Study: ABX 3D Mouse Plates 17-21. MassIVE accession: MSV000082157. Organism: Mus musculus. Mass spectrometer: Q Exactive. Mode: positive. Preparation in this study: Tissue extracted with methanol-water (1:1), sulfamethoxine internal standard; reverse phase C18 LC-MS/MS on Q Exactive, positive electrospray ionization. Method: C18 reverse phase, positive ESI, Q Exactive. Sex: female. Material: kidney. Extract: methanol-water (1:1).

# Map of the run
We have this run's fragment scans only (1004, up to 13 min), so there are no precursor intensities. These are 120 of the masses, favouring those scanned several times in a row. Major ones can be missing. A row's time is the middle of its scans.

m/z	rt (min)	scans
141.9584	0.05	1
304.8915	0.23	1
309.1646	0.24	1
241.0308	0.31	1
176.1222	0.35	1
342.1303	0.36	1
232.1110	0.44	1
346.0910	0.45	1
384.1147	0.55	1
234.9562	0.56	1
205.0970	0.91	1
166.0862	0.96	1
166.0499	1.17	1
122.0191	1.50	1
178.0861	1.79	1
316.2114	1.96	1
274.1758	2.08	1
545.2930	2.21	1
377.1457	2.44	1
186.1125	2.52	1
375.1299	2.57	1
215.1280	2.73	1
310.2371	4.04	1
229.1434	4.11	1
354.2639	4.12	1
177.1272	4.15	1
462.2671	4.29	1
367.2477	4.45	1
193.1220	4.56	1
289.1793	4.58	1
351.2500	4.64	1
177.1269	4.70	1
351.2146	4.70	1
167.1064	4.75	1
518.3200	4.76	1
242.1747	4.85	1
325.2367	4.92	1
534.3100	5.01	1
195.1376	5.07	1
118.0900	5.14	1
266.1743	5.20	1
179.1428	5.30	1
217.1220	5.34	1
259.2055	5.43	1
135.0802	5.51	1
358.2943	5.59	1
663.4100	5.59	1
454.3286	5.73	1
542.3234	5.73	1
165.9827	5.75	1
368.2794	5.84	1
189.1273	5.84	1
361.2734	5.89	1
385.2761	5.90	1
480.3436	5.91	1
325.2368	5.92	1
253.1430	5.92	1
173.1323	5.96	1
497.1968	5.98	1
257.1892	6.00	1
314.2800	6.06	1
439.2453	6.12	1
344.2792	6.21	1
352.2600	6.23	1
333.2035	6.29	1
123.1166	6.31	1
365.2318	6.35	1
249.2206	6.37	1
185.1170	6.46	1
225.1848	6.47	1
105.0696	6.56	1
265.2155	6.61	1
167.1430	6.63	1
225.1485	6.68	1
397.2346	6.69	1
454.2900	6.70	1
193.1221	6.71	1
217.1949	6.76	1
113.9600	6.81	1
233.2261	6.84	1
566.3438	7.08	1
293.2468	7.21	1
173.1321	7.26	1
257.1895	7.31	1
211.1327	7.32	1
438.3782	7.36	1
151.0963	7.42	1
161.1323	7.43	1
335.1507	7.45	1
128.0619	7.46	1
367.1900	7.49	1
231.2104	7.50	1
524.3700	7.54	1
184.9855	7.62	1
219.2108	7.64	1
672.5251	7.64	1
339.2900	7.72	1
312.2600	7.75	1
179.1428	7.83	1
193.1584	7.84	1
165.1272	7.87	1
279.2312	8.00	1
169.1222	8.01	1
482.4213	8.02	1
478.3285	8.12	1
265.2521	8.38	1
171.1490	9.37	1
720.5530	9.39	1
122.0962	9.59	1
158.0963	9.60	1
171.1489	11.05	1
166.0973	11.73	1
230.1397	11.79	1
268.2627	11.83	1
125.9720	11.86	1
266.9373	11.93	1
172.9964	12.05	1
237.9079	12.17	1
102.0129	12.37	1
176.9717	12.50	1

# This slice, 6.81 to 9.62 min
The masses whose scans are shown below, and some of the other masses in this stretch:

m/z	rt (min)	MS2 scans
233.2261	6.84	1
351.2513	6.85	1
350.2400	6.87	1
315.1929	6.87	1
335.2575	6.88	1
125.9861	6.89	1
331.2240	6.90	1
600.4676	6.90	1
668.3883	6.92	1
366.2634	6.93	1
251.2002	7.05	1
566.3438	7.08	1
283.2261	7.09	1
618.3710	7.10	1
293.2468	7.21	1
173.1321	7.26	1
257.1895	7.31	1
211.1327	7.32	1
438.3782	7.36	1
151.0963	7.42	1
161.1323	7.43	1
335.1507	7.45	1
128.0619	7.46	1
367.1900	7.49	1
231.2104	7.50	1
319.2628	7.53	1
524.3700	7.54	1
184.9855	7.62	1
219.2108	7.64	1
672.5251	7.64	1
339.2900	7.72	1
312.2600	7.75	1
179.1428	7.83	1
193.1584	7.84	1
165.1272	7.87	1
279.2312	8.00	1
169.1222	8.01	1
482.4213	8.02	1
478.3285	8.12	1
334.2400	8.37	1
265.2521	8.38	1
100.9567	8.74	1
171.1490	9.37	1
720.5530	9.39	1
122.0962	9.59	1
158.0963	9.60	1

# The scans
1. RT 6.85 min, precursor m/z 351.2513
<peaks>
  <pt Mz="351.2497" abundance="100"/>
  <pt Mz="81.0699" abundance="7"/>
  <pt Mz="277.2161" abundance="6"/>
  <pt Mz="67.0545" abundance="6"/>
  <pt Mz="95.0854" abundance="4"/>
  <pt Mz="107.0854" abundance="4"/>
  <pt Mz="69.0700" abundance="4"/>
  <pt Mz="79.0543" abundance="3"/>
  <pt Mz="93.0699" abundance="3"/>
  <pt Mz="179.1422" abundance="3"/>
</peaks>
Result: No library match. Formula: undetermined. By mass alone: 107.0854 C8H11+, 95.0854 C7H11+, 81.0699 C6H9+, 69.0700 C5H9+, 67.0545 C5H7+.

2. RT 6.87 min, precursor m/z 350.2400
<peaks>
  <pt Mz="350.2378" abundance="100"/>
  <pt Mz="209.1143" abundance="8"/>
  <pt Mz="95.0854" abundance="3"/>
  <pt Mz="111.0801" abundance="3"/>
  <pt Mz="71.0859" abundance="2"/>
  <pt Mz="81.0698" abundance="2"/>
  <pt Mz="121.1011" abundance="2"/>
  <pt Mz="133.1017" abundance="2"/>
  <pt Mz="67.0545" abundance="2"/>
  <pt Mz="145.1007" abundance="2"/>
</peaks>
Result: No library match. Formula: undetermined. By mass alone: 121.1011 C9H13+, 111.0801 C7H11O+, 95.0854 C7H11+, 81.0698 C6H9+, 71.0859 C5H11+.

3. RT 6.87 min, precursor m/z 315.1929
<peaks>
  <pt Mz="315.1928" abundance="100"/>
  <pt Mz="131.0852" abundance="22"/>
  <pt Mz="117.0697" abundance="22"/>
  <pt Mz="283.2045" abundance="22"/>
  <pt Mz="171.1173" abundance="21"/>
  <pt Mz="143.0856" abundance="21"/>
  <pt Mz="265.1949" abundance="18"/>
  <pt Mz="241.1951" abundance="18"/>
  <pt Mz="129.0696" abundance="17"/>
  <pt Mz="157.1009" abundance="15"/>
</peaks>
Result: Ion formula C18H28NaO3+; adduct and structure open. Another ion of the same compound would help confirm this.

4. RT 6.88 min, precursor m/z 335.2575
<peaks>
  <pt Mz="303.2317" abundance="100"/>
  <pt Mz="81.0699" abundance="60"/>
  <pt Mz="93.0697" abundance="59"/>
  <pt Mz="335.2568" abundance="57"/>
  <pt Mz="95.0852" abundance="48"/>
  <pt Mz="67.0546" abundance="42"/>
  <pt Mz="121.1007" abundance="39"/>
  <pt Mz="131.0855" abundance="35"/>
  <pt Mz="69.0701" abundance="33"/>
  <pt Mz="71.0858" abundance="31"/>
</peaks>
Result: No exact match. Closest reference: FA 20:3 ([M+H]+ 307.2632), shifted by +27.9949 (+CO). 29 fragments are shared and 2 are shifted. Likely C21H34O3, observed as [M+H]+. The link is tentative.

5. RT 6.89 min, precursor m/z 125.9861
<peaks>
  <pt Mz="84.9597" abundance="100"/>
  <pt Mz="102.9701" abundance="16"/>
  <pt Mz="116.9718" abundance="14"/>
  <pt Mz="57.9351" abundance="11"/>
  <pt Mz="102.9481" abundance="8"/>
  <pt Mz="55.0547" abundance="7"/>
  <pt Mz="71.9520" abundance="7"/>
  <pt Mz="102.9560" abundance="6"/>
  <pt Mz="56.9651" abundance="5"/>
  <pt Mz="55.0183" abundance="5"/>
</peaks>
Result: Reads as inorganic or metal-containing ion.

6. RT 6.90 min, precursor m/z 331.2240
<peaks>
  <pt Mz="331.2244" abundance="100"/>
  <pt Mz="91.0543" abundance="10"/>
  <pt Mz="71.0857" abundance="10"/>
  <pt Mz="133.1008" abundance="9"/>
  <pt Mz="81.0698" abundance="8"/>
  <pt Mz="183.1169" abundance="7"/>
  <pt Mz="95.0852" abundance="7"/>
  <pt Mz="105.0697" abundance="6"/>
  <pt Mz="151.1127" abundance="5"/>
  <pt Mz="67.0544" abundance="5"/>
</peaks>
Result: A weak lead: FA 18:3;O methyl ester, C19H32O3, [M+Na]+. Another ion of the same compound would help confirm this.

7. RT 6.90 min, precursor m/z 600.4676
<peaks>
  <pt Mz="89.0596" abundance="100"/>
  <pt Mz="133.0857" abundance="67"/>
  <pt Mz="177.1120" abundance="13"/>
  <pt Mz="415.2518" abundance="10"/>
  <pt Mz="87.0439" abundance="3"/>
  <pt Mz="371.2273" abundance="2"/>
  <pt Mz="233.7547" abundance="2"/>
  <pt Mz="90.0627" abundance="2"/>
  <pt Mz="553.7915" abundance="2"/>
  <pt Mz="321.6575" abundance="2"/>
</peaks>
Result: Peaks explained: 177.1120 C8H17O4+, 133.0857 C6H13O3+, 89.0596 C4H9O2+. [M+NH4]+ of C30H62O10; probably Polidocanol, CCCCCCCCCCCCOCCOCCOCCOCCOCCOCCOCCOCCOCCO or a near isomer.

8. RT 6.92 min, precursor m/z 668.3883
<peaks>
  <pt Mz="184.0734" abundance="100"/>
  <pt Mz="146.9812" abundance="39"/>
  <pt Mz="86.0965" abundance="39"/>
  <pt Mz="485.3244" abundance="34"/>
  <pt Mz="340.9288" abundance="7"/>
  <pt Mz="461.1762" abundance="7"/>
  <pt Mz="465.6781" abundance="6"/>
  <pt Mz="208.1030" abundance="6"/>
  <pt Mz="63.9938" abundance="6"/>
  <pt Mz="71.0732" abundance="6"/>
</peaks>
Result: Peaks explained: 146.9812 C2H5NaO4P+, 86.0965 C5H12N+. Ion formula C33H60NNaO9P+; adduct and structure open.

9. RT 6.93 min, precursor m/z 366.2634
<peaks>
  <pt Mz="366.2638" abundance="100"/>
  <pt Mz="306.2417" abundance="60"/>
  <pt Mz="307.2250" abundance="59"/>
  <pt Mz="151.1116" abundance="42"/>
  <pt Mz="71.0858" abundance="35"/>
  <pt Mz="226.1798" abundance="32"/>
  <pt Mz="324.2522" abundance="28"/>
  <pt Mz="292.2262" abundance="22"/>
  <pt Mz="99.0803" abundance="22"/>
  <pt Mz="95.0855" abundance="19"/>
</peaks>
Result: Ion formula C21H36NO4+; adduct and structure open.

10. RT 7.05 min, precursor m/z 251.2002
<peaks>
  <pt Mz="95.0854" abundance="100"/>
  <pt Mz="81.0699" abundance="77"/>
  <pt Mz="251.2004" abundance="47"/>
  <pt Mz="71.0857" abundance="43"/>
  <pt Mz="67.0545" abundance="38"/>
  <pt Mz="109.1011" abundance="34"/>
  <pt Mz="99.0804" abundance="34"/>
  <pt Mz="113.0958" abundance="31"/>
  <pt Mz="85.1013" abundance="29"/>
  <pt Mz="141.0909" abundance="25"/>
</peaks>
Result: Peaks explained: 95.0854 C7H11+, 81.0699 C6H9+, 71.0857 C5H11+, 67.0545 C5H7+. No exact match. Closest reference: FA 20:2;O ([M+H-H2O]+ 307.2632), shifted by -56.0626 (-C4H8). (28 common, 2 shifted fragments) That gives C16H27O2+. Treat the relationship as a lead only.

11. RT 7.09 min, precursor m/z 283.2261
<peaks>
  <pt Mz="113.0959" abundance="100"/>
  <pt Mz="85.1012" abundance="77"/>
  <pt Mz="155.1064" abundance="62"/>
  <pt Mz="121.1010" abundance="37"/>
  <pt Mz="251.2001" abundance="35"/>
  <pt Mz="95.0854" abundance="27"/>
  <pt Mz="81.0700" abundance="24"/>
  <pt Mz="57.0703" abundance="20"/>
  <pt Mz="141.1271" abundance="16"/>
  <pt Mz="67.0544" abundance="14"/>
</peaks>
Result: Assigned ions: 113.0959 C7H13O+, 85.1012 C6H13+. Ion formula C17H31O3+; adduct and structure open.

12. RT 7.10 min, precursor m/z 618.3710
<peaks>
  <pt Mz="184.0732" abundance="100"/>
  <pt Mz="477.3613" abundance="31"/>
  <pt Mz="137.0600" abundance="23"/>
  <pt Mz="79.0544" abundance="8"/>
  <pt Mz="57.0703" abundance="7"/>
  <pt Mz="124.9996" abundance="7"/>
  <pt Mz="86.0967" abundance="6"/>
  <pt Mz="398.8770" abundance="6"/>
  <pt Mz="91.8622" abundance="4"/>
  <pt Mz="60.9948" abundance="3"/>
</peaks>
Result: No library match. Formula: undetermined. By mass alone: 137.0600 C8H9O2+, 86.0967 C5H12N+, 79.0544 C6H7+, 57.0703 C4H9+.

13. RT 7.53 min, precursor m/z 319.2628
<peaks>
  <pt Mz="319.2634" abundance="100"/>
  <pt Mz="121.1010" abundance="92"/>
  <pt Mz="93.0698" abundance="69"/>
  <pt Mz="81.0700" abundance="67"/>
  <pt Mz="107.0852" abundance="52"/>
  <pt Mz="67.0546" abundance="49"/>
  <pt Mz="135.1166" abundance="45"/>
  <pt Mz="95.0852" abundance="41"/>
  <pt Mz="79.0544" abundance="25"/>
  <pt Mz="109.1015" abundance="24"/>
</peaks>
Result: Ion formula C21H35O2+; adduct and structure open.

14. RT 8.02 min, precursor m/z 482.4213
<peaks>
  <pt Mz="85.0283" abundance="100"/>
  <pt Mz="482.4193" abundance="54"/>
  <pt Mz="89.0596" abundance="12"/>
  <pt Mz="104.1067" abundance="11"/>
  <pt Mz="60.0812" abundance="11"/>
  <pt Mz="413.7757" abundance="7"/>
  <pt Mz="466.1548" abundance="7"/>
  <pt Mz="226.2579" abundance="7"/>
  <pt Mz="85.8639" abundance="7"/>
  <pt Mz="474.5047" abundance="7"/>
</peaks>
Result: Fragment formulas: 104.1067 C5H14NO+, 85.0283 C4H5O2+. Ion formula C29H56NO4+; adduct and structure open.

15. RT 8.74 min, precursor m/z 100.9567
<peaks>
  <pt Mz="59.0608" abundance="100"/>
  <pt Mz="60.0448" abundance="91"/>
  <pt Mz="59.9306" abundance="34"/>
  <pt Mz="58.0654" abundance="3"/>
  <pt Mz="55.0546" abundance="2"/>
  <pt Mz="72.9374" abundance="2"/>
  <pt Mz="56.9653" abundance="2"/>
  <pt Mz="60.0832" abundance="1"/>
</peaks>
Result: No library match. Formula: undetermined.

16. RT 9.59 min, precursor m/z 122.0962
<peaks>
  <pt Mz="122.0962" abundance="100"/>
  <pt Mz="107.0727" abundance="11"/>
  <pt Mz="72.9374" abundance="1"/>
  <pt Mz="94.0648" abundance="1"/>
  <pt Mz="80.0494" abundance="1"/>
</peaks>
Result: Peaks explained: 94.0648 C6H8N+, 80.0494 C5H6N+. Ion C8H12N+, likely [M+H]+ of C8H11N; structure open.
Candidates for C8H11N [M+H]+, with the chance of each: N,N-Dimethylaniline, CN(C)c1ccccc1 0.44; 6-methyl-2,3,3a,4-tetrahydrocyclopenta[b]pyrrole, CC1=CCC2CCN=C12 0.05; 2,4,6-Trimethylpyridine, Cc1cc(C)nc(C)c1 0.03; something else 0.48

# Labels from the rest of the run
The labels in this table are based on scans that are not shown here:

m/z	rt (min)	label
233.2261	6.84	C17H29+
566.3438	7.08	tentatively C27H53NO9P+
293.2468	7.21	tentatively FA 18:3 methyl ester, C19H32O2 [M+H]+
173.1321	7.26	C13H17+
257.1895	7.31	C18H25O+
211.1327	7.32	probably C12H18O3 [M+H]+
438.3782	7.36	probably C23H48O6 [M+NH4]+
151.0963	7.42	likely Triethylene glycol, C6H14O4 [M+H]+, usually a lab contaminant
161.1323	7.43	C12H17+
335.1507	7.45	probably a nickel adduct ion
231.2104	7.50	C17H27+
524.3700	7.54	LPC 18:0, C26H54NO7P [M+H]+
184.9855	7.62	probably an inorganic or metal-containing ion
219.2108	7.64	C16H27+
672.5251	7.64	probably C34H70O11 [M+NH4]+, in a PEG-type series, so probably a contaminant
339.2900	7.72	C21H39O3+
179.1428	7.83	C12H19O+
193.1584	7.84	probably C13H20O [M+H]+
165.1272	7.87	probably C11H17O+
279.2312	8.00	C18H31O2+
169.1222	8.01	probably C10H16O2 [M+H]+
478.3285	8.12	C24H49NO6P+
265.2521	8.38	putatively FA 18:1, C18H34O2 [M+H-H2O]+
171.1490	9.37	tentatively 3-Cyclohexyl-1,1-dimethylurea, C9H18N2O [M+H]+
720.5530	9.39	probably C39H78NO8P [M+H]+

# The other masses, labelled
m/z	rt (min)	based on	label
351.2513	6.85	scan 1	unknown
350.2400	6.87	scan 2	unknown
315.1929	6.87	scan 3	probably C18H28NaO3+
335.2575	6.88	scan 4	probably C21H34O3 [M+H]+
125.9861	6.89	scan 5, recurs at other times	probably an inorganic or metal-containing ion (perhaps background, or a peak's tail)
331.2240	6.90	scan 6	tentatively FA 18:3;O methyl ester, C19H32O3 [M+Na]+
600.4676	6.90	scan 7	likely Polidocanol or an isomer, C30H62O10 [M+NH4]+, usually a lab contaminant
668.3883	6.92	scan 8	C33H60NNaO9P+
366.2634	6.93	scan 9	C21H36NO4+
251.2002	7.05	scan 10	C16H27O2+
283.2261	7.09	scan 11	C17H31O3+
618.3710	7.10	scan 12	unknown
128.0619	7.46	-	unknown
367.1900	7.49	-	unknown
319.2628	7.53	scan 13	C21H35O2+
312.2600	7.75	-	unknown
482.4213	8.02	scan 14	C29H56NO4+
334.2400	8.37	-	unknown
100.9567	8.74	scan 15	unknown
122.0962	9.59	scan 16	probably C8H11N [M+H]+
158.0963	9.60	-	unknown